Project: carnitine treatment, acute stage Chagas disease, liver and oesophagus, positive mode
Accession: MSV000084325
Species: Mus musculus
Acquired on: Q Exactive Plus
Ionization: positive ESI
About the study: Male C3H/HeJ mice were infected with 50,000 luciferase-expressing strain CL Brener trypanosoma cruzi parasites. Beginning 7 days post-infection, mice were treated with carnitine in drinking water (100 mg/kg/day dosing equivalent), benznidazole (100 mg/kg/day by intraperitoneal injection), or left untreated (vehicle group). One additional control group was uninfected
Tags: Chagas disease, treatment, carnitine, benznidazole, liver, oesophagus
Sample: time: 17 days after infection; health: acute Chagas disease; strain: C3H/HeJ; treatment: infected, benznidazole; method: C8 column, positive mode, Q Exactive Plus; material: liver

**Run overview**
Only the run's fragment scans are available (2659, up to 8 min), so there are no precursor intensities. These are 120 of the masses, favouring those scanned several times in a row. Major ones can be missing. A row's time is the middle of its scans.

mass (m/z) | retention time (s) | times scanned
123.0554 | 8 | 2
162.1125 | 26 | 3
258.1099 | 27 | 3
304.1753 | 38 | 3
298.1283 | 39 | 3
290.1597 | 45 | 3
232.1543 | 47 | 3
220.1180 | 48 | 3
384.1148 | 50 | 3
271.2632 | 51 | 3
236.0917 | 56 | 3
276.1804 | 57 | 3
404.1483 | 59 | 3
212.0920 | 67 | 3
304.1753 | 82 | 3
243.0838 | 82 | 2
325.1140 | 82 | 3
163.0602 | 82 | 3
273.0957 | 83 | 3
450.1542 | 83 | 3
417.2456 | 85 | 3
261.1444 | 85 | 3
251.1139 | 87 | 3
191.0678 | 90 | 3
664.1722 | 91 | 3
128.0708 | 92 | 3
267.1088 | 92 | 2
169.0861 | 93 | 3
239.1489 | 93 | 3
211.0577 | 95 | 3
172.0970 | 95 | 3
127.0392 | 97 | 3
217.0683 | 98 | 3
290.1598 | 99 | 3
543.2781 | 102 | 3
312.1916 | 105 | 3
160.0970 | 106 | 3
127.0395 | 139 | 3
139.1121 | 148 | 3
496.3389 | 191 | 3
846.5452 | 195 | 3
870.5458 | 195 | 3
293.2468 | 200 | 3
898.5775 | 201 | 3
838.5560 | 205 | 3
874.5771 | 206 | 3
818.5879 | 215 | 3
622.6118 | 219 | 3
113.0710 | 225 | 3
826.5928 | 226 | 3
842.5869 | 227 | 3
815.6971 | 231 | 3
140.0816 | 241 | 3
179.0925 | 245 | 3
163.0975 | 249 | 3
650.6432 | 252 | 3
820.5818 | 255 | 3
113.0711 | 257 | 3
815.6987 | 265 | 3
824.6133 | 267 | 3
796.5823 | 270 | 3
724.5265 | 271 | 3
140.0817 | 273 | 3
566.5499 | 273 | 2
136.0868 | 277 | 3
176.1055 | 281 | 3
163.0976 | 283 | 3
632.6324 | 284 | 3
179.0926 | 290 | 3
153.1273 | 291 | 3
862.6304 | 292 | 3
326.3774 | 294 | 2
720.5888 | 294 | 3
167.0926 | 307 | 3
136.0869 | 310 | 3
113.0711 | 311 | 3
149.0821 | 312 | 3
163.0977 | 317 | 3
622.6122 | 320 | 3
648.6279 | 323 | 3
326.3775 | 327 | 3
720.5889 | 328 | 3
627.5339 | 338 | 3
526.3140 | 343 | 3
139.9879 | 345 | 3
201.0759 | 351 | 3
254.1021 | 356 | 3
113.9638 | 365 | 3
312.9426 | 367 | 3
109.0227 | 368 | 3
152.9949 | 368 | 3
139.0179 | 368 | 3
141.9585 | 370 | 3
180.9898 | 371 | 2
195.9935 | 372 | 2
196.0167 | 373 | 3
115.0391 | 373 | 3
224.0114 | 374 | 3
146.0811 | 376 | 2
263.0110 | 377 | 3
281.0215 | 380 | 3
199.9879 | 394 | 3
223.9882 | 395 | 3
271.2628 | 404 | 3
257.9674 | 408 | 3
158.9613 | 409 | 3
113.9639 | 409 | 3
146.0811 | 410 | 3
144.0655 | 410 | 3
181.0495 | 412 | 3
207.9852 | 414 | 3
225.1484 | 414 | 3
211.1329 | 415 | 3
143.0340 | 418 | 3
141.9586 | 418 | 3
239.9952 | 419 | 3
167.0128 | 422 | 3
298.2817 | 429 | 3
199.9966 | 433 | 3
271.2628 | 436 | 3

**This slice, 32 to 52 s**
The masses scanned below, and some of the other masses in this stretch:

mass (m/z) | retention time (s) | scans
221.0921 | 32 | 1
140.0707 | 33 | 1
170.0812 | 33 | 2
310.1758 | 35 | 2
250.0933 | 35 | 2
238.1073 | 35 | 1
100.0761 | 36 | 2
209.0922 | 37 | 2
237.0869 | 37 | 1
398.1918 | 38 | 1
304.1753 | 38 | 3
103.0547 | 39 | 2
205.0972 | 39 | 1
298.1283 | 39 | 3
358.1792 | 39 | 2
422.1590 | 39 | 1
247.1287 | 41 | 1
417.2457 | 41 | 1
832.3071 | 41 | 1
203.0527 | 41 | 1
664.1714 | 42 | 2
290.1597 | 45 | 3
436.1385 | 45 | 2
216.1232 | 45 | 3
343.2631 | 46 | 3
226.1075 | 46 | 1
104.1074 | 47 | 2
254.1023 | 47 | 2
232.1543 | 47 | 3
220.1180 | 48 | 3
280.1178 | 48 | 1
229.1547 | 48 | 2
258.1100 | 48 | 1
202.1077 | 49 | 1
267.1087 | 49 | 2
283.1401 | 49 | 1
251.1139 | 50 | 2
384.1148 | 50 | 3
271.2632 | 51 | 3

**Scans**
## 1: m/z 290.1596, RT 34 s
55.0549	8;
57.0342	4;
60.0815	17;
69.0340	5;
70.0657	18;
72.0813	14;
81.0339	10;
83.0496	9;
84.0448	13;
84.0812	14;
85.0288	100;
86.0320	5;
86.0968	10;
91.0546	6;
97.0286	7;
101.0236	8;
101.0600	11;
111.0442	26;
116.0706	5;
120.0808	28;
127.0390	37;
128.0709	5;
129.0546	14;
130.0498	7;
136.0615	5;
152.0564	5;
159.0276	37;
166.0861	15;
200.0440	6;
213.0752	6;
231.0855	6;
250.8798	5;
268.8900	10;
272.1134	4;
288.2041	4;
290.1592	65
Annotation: [M+H]+ of CAR 6:1;O2, C13H23NO6 (rule-based lipid annotation). Only the carbons, unsaturation and extra oxygens of the chain are known.
Peak formulas, by exact mass:
  55.0549 C4H7+
  57.0342 C3H5O+
  60.0815 C3H10N+
  69.0340 C4H5O+
  70.0657 C4H8N+
  72.0813 C4H10N+
  81.0339 C5H5O+
  83.0496 C5H7O+
  84.0448 C4H6NO+
  84.0812 C5H10N+
  85.0288 C4H5O2+
  86.0968 C5H12N+
  91.0546 C7H7+
  97.0286 C5H5O2+
  101.0236 C4H5O3+
  101.0600 C5H9O2+
  111.0442 C6H7O2+
  116.0706 C5H10NO2+
  120.0808 C8H10N+
  127.0390 C6H7O3+
  128.0709 C6H10NO2+
  129.0546 C6H9O3+
  130.0498 C5H8NO3+
  136.0615 C4H10NO4+
  152.0564 C4H10NO5+
  213.0752 C10H13O5+
  231.0855 C10H15O6+ loss of C3H9N
  290.1592 C13H24NO6+ precursor

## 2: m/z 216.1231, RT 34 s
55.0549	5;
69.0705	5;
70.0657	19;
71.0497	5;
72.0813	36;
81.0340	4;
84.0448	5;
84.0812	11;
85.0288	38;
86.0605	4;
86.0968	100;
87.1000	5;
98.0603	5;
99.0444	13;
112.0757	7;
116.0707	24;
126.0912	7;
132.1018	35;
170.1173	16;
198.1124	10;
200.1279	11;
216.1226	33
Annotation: Composition C10H18NO4+; not identified further. Likely class: Carboxylic acids and derivatives.
Peak formulas, by exact mass:
  55.0549 C4H7+
  69.0705 C5H9+
  70.0657 C4H8N+
  71.0497 C4H7O+
  72.0813 C4H10N+
  81.0340 C5H5O+
  84.0448 C4H6NO+
  84.0812 C5H10N+
  85.0288 C4H5O2+
  86.0605 C4H8NO+
  86.0968 C5H12N+
  98.0603 C5H8NO+
  99.0444 C5H7O2+
  112.0757 C6H10NO+
  116.0707 C5H10NO2+
  126.0912 C7H12NO+ loss of C3H6O3
  132.1018 C6H14NO2+ loss of C4H4O2
  170.1173 C9H16NO2+ loss of CH2O2
  198.1124 C10H16NO3+ loss of H2O
  216.1226 C10H18NO4+ precursor

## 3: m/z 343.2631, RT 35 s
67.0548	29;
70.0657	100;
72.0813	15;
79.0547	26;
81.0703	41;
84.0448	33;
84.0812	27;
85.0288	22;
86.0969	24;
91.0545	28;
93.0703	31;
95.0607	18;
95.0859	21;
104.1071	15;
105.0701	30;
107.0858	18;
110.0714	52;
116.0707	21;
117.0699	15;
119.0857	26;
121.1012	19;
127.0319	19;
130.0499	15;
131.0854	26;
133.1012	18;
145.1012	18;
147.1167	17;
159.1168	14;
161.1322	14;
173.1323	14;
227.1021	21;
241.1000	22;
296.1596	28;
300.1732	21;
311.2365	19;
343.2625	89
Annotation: Low-mass fragments fit 173.1323 C13H17+, 161.1322 C12H17+, 159.1168 C12H15+, 147.1167 C11H15+, 145.1012 C11H13+, 133.1012 C10H13+, 131.0854 C10H11+, 130.0499 C5H8NO3+, 121.1012 C9H13+, 119.0857 C9H11+, 117.0699 C9H9+, 116.0707 C5H10NO2+, 110.0714 C5H8N3+, 107.0858 C8H11+, 105.0701 C8H9+, 104.1071 C5H14NO+, 95.0859 C7H11+, 95.0607 C5H7N2+, 93.0703 C7H9+, 91.0545 C7H7+, 86.0969 C5H12N+, 85.0288 C4H5O2+, 84.0812 C5H10N+, 84.0448 C4H6NO+, 81.0703 C6H9+, 79.0547 C6H7+, 72.0813 C4H10N+, 70.0657 C4H8N+, 67.0548 C5H7+. Possible markers: 110.0714 (histidine immonium), 91.0545 (benzyl or tropylium), 86.0969 (leucine or isoleucine immonium). No confident formula. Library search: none.

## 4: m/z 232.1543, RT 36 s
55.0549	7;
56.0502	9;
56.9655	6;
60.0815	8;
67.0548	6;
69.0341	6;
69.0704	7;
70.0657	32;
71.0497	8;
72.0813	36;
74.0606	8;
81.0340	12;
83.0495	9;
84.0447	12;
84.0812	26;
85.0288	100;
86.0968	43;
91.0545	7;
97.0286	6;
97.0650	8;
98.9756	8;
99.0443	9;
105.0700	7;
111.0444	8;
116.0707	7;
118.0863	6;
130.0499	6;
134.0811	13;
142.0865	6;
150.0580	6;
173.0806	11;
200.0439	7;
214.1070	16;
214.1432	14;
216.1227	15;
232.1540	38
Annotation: [M+H]+ of CAR 4:0, C11H21NO4 (rule-based lipid annotation). Branching and the place of the chain on the backbone are not determined.
Peak formulas, by exact mass:
  55.0549 C4H7+
  56.0502 C3H6N+
  60.0815 C3H10N+
  67.0548 C5H7+
  69.0341 C4H5O+
  69.0704 C5H9+
  70.0657 C4H8N+
  71.0497 C4H7O+
  72.0813 C4H10N+
  74.0606 C3H8NO+
  81.0340 C5H5O+
  83.0495 C5H7O+
  84.0447 C4H6NO+
  84.0812 C5H10N+
  85.0288 C4H5O2+
  86.0968 C5H12N+
  91.0545 C7H7+
  97.0286 C5H5O2+
  97.0650 C6H9O+
  99.0443 C5H7O2+
  105.0700 C8H9+
  111.0444 C6H7O2+
  116.0707 C5H10NO2+
  118.0863 C5H12NO2+
  130.0499 C5H8NO3+
  134.0811 C5H12NO3+ loss of C6H10O
  142.0865 C7H12NO2+ loss of C4H10O2
  173.0806 C8H13O4+ loss of C3H9N
  214.1432 C11H20NO3+ loss of H2O
  216.1227 C10H18NO4+ loss of CH4
  232.1540 C11H22NO4+ precursor

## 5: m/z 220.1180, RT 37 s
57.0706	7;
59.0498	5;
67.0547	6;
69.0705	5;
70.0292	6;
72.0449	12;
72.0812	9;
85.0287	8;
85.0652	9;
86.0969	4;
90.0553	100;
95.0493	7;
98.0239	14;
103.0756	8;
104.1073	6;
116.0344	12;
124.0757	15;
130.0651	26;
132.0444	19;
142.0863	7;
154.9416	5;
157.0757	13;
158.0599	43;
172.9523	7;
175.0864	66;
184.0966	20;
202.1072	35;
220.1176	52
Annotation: [M+H]+ of C9H17NO5: pantothenic acid, CC(C)(CO)C(O)C(=O)NCCC(=O)O.
Possible structures for C9H17NO5 [M+H]+ (probability):
  pantothenic acid, CC(C)(CO)C(O)C(=O)NCCC(=O)O: 0.93
  not listed: 0.07
Peak formulas, by exact mass:
  57.0706 C4H9+
  59.0498 C3H7O+
  67.0547 C5H7+
  69.0705 C5H9+
  70.0292 C3H4NO+
  72.0449 C3H6NO+
  72.0812 C4H10N+
  85.0287 C4H5O2+
  85.0652 C5H9O+
  86.0969 C5H12N+
  90.0553 C3H8NO2+
  95.0493 C6H7O+
  98.0239 C4H4NO2+
  103.0756 C5H11O2+ from *C(O)C(C)(C)CO
  104.1073 C5H14NO+
  116.0344 C4H6NO3+ from *C(=O)NCCC(=O)O
  124.0757 C7H10NO+
  130.0651 C9H8N+
  132.0444 C8H6NO+
  142.0863 C7H12NO2+ loss of C2H6O3
  184.0966 C9H14NO3+ loss of 2 H2O
  202.1072 C9H16NO4+ loss of H2O
  220.1176 C9H18NO5+ precursor

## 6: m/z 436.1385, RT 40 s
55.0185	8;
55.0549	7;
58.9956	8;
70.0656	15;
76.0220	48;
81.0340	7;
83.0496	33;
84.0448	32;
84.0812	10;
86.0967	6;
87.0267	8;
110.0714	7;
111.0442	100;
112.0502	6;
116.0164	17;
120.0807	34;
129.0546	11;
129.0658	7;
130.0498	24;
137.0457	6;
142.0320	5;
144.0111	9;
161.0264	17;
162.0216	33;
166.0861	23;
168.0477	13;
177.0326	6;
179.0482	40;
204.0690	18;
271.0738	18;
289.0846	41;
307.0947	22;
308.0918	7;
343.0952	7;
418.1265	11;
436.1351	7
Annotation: Ion C16H26N3O9S+, likely [M+H]+ of C16H25N3O9S; structure open. Likely class: Carboxylic acids and derivatives.
Peak formulas, by exact mass:
  55.0185 C3H3O+
  55.0549 C4H7+
  58.9956 C2H3S+
  70.0656 C4H8N+
  76.0220 C2H6NS+
  81.0340 C5H5O+
  83.0496 C5H7O+
  84.0448 C4H6NO+
  84.0812 C5H10N+
  86.0967 C5H12N+
  87.0267 C4H7S+
  110.0714 C5H8N3+
  111.0442 C6H7O2+
  116.0164 C4H6NOS+
  120.0807 C8H10N+
  129.0546 C6H9O3+
  129.0658 C5H9N2O2+
  130.0498 C5H8NO3+
  142.0320 C6H8NOS+
  144.0111 C5H6NO2S+
  166.0861 C9H12NO2+
  168.0477 C8H10NOS+
  177.0326 C5H9N2O3S+
  179.0482 C5H11N2O3S+
  204.0690 C8H14NO3S+
  271.0738 C11H15N2O4S+
  289.0846 C11H17N2O5S+
  307.0947 C11H19N2O6S+
  308.0918 C10H18N3O6S+
  343.0952 C14H19N2O6S+ loss of C2H7NO3
  418.1265 C16H24N3O8S+ loss of H2O
  436.1351 C16H26N3O9S+ precursor

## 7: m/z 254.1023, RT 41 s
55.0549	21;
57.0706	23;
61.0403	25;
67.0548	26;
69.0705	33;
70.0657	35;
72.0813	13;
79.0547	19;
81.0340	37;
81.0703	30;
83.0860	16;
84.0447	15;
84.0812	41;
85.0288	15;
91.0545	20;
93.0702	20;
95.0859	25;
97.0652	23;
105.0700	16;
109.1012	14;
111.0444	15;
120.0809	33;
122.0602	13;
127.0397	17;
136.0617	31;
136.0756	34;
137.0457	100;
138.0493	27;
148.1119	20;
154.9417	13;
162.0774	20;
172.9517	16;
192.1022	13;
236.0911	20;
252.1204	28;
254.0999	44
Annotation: Best ion formula, uncertain: C12H16NO5+. This scan alone may not settle the call.
Peak formulas, by exact mass:
  55.0549 C4H7+
  57.0706 C4H9+
  67.0548 C5H7+
  69.0705 C5H9+
  70.0657 C4H8N+
  72.0813 C4H10N+
  79.0547 C6H7+
  81.0340 C5H5O+
  81.0703 C6H9+
  83.0860 C6H11+
  84.0447 C4H6NO+
  84.0812 C5H10N+
  85.0288 C4H5O2+
  91.0545 C7H7+
  93.0702 C7H9+
  95.0859 C7H11+
  97.0652 C6H9O+
  105.0700 C8H9+
  109.1012 C8H13+
  111.0444 C6H7O2+
  120.0809 C8H10N+
  122.0602 C7H8NO+
  127.0397 C6H7O3+
  136.0617 C4H10NO4+
  136.0756 C8H10NO+
  137.0457 C4H9O5+
  148.1119 C10H14N+
  162.0774 C6H12NO4+ loss of C6H4O
  192.1022 C11H14NO2+ loss of CH2O3
  236.0911 C12H14NO4+ loss of H2O
  254.0999 C12H16NO5+ precursor

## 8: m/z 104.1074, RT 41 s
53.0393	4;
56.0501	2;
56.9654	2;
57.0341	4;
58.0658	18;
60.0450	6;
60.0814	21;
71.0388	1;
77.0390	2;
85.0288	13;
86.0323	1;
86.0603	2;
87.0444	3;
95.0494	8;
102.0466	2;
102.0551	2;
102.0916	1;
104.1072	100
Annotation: Composition C5H14NO+; not identified further. Likely class: Organonitrogen compounds. May be an in-source fragment.
Peak formulas, by exact mass:
  53.0393 C4H5+
  56.0501 C3H6N+
  57.0341 C3H5O+
  58.0658 C3H8N+ loss of C2H6O
  60.0450 C2H6NO+ loss of C3H8
  60.0814 C3H10N+ loss of C2H4O
  104.1072 C5H14NO+ precursor

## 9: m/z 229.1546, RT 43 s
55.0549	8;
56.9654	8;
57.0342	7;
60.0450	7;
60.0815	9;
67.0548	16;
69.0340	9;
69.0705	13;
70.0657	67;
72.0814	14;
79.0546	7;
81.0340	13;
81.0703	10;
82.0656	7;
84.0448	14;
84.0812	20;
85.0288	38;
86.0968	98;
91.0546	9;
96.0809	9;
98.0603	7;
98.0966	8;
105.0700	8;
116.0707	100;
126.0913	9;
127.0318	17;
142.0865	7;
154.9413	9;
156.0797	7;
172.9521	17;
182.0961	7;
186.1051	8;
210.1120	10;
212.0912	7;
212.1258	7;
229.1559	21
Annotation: Ion C11H21N2O3+, likely [M+H]+ of C11H20N2O3; structure open. Likely class: Carboxylic acids and derivatives.
Possible structures for C11H20N2O3 [M+H]+ (probability):
  Leucylproline, CC(C)CC(N)C(=O)N1CCCC1C(=O)O: 0.18
  not listed: 0.82
Peak formulas, by exact mass:
  55.0549 C4H7+
  57.0342 C3H5O+
  60.0450 C2H6NO+
  60.0815 C3H10N+
  67.0548 C5H7+
  69.0340 C4H5O+
  69.0705 C5H9+
  70.0657 C4H8N+
  72.0814 C4H10N+
  79.0546 C6H7+
  81.0340 C5H5O+
  81.0703 C6H9+
  82.0656 C5H8N+
  84.0448 C4H6NO+
  84.0812 C5H10N+
  85.0288 C4H5O2+
  86.0968 C5H12N+
  91.0546 C7H7+
  96.0809 C6H10N+
  98.0603 C5H8NO+
  98.0966 C6H12N+
  105.0700 C8H9+
  116.0707 C5H10NO2+
  126.0913 C7H12NO+
  142.0865 C7H12NO2+ loss of C4H9NO
  229.1559 C11H21N2O3+ precursor

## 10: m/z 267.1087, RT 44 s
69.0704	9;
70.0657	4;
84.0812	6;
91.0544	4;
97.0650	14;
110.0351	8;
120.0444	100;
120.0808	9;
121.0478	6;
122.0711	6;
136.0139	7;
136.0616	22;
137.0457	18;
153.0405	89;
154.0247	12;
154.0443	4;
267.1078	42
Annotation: Ion C11H15N4O4+, likely [M+H]+ of C11H14N4O4; structure open.
Peak formulas, by exact mass:
  69.0704 C5H9+
  70.0657 C4H8N+
  84.0812 C5H10N+
  91.0544 C7H7+
  97.0650 C6H9O+
  110.0351 C4H4N3O+
  120.0444 C7H6NO+
  120.0808 C8H10N+
  122.0711 C6H8N3+
  136.0616 C4H10NO4+
  137.0457 C5H5N4O+
  153.0405 C5H5N4O2+
  154.0247 C5H4N3O3+
  267.1078 C11H15N4O4+ precursor

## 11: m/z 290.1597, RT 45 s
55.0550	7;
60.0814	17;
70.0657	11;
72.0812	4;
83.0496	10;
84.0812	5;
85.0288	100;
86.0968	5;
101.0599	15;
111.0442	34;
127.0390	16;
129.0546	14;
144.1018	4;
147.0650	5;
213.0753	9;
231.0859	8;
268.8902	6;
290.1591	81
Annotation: acylcarnitine; CAR 6:1;O2; C13H23NO6; [M+H]+.
Peak formulas, by exact mass:
  55.0550 C4H7+
  60.0814 C3H10N+
  70.0657 C4H8N+
  72.0812 C4H10N+
  83.0496 C5H7O+
  84.0812 C5H10N+
  85.0288 C4H5O2+
  86.0968 C5H12N+
  101.0599 C5H9O2+
  111.0442 C6H7O2+
  127.0390 C6H7O3+
  129.0546 C6H9O3+
  144.1018 C7H14NO2+
  147.0650 C6H11O4+
  213.0753 C10H13O5+
  231.0859 C10H15O6+ loss of C3H9N
  290.1591 C13H24NO6+ precursor

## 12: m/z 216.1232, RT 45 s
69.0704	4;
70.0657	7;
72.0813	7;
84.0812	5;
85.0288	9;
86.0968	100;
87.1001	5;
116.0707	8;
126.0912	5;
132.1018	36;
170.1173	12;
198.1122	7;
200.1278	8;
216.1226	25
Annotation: Composition C10H18NO4+; not identified further. Likely class: Carboxylic acids and derivatives.
Peak formulas, by exact mass:
  69.0704 C5H9+
  70.0657 C4H8N+
  72.0813 C4H10N+
  84.0812 C5H10N+
  85.0288 C4H5O2+
  86.0968 C5H12N+
  116.0707 C5H10NO2+
  126.0912 C7H12NO+ loss of C3H6O3
  132.1018 C6H14NO2+ loss of C4H4O2
  170.1173 C9H16NO2+ loss of CH2O2
  198.1122 C10H16NO3+ loss of H2O
  216.1226 C10H18NO4+ precursor

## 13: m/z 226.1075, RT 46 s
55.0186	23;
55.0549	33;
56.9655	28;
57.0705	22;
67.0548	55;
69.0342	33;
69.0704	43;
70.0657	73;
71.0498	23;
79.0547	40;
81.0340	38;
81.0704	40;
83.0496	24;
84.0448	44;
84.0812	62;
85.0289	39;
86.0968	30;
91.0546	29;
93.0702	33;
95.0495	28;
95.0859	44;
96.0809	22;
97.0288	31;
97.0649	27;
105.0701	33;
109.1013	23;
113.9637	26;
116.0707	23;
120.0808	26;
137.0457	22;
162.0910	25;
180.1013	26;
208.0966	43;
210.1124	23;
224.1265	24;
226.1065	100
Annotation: Best ion formula, uncertain: C11H16NO4+.
Peak formulas, by exact mass:
  55.0186 C3H3O+
  55.0549 C4H7+
  57.0705 C4H9+
  67.0548 C5H7+
  69.0342 C4H5O+
  69.0704 C5H9+
  70.0657 C4H8N+
  71.0498 C4H7O+
  79.0547 C6H7+
  81.0340 C5H5O+
  81.0704 C6H9+
  83.0496 C5H7O+
  84.0448 C4H6NO+
  84.0812 C5H10N+
  85.0289 C4H5O2+
  86.0968 C5H12N+
  91.0546 C7H7+
  93.0702 C7H9+
  95.0495 C6H7O+
  95.0859 C7H11+
  96.0809 C6H10N+
  97.0288 C5H5O2+
  97.0649 C6H9O+
  105.0701 C8H9+
  109.1013 C8H13+
  116.0707 C5H10NO2+
  120.0808 C8H10N+
  162.0910 C10H12NO+ loss of CH2O2 + H2O
  180.1013 C10H14NO2+ loss of CH2O2
  208.0966 C11H14NO3+ loss of H2O
  226.1065 C11H16NO4+ precursor

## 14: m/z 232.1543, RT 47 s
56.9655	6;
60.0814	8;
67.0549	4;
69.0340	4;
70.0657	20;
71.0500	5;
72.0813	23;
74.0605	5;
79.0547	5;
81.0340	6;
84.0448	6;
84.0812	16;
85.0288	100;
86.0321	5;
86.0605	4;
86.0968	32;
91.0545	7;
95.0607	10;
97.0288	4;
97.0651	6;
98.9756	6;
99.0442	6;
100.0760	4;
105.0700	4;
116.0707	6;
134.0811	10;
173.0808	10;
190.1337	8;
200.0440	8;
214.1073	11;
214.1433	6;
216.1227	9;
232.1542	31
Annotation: Level 3: CAR 4:0 | C11H21NO4 | [M+H]+.
Peak formulas, by exact mass:
  60.0814 C3H10N+
  67.0549 C5H7+
  69.0340 C4H5O+
  70.0657 C4H8N+
  71.0500 C4H7O+
  72.0813 C4H10N+
  74.0605 C3H8NO+
  79.0547 C6H7+
  81.0340 C5H5O+
  84.0448 C4H6NO+
  84.0812 C5H10N+
  85.0288 C4H5O2+
  86.0605 C4H8NO+
  86.0968 C5H12N+
  91.0545 C7H7+
  97.0288 C5H5O2+
  97.0651 C6H9O+
  99.0442 C5H7O2+
  100.0760 C5H10NO+
  105.0700 C8H9+
  116.0707 C5H10NO2+
  134.0811 C5H12NO3+ loss of C6H10O
  173.0808 C8H13O4+ loss of C3H9N
  214.1433 C11H20NO3+ loss of H2O
  216.1227 C10H18NO4+ loss of CH4
  232.1542 C11H22NO4+ precursor

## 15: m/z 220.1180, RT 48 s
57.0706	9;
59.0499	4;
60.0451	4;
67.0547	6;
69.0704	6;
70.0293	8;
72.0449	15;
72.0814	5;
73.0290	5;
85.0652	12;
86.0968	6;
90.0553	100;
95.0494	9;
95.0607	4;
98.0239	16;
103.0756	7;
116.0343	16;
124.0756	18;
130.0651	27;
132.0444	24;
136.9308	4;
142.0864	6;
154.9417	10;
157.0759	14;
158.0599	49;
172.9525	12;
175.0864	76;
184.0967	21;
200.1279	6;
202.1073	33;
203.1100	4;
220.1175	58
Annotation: [M+H]+ of C9H17NO5: pantothenic acid, CC(C)(CO)C(O)C(=O)NCCC(=O)O.
Possible structures for C9H17NO5 [M+H]+ (probability):
  pantothenic acid, CC(C)(CO)C(O)C(=O)NCCC(=O)O: 0.94
  not listed: 0.06
Peak formulas, by exact mass:
  57.0706 C4H9+
  59.0499 C3H7O+
  60.0451 C2H6NO+
  67.0547 C5H7+
  69.0704 C5H9+
  70.0293 C3H4NO+
  72.0449 C3H6NO+
  72.0814 C4H10N+
  73.0290 C3H5O2+
  85.0652 C5H9O+
  86.0968 C5H12N+
  90.0553 C3H8NO2+
  95.0494 C6H7O+
  98.0239 C4H4NO2+
  103.0756 C5H11O2+ from *C(O)C(C)(C)CO
  116.0343 C4H6NO3+ from *C(=O)NCCC(=O)O
  124.0756 C7H10NO+
  130.0651 C9H8N+
  132.0444 C8H6NO+
  142.0864 C7H12NO2+ loss of C2H6O3
  184.0967 C9H14NO3+ loss of 2 H2O
  202.1073 C9H16NO4+ loss of H2O
  220.1175 C9H18NO5+ precursor

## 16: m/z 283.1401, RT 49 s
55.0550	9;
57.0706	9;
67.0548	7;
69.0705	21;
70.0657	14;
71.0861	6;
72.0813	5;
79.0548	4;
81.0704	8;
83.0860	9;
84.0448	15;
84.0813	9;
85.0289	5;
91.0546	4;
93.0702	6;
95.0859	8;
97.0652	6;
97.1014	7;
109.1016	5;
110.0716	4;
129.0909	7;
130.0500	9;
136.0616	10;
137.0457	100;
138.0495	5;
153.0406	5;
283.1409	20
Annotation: Low-mass fragments fit 130.0500 C5H8NO3+, 97.1014 C7H13+, 97.0652 C6H9O+, 95.0859 C7H11+, 93.0702 C7H9+, 84.0813 C5H10N+, 84.0448 C4H6NO+, 83.0860 C6H11+, 81.0704 C6H9+, 72.0813 C4H10N+, 71.0861 C5H11+, 70.0657 C4H8N+, 69.0705 C5H9+, 67.0548 C5H7+, 57.0706 C4H9+, 55.0550 C4H7+. Ranked ion formulas (unconfirmed): C12H19N4O4+, score 0.18. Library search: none.

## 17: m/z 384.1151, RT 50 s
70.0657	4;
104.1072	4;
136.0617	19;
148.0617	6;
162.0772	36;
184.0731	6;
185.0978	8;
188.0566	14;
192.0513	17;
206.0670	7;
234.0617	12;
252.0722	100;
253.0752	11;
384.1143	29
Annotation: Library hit: S-N6-succinyladenosine; C14H17N5O8; [M+H]+; n1(C2OC(CO)C(O)C2O)cnc2c(NC(CC(=O)O)C(=O)O)ncnc21. Belongs to Purine nucleosides.

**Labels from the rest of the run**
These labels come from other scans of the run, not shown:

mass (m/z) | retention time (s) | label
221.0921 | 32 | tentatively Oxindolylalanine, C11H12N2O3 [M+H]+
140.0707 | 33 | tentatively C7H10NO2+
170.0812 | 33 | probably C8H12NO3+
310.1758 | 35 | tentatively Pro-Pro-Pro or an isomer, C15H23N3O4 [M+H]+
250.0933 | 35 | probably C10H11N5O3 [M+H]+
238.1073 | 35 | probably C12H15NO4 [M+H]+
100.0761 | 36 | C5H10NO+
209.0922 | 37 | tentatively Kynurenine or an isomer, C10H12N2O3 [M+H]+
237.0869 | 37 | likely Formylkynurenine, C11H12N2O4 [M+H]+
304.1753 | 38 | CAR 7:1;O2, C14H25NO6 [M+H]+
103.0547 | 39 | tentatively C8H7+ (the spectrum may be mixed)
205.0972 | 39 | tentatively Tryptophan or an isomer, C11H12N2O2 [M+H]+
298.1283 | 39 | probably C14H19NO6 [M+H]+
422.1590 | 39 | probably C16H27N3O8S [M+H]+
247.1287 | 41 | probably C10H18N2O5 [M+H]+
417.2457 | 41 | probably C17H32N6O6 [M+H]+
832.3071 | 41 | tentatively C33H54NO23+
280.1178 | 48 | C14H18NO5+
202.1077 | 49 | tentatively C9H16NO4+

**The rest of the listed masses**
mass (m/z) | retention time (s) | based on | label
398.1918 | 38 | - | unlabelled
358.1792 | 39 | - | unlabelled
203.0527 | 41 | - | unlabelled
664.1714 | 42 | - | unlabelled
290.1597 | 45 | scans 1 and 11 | CAR 6:1;O2, C13H23NO6 [M+H]+
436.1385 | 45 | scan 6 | probably C16H25N3O9S [M+H]+
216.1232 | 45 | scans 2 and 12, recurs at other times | C10H18NO4+ (perhaps background, or a peak's tail)
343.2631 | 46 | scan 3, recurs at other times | unlabelled (perhaps background, or a peak's tail)
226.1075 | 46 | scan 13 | tentatively C11H16NO4+
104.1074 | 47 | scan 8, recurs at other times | C5H14NO+ (perhaps background, or a peak's tail)
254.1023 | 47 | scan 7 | tentatively C12H16NO5+
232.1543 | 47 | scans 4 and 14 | CAR 4:0, C11H21NO4 [M+H]+
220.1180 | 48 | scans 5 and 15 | pantothenic acid, C9H17NO5 [M+H]+
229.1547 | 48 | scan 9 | probably C11H20N2O3 [M+H]+
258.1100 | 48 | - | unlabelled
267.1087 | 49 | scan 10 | probably C11H14N4O4 [M+H]+
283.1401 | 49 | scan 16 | unlabelled
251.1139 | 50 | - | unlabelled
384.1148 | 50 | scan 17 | putatively S-N6-succinyladenosine, C14H17N5O8 [M+H]+
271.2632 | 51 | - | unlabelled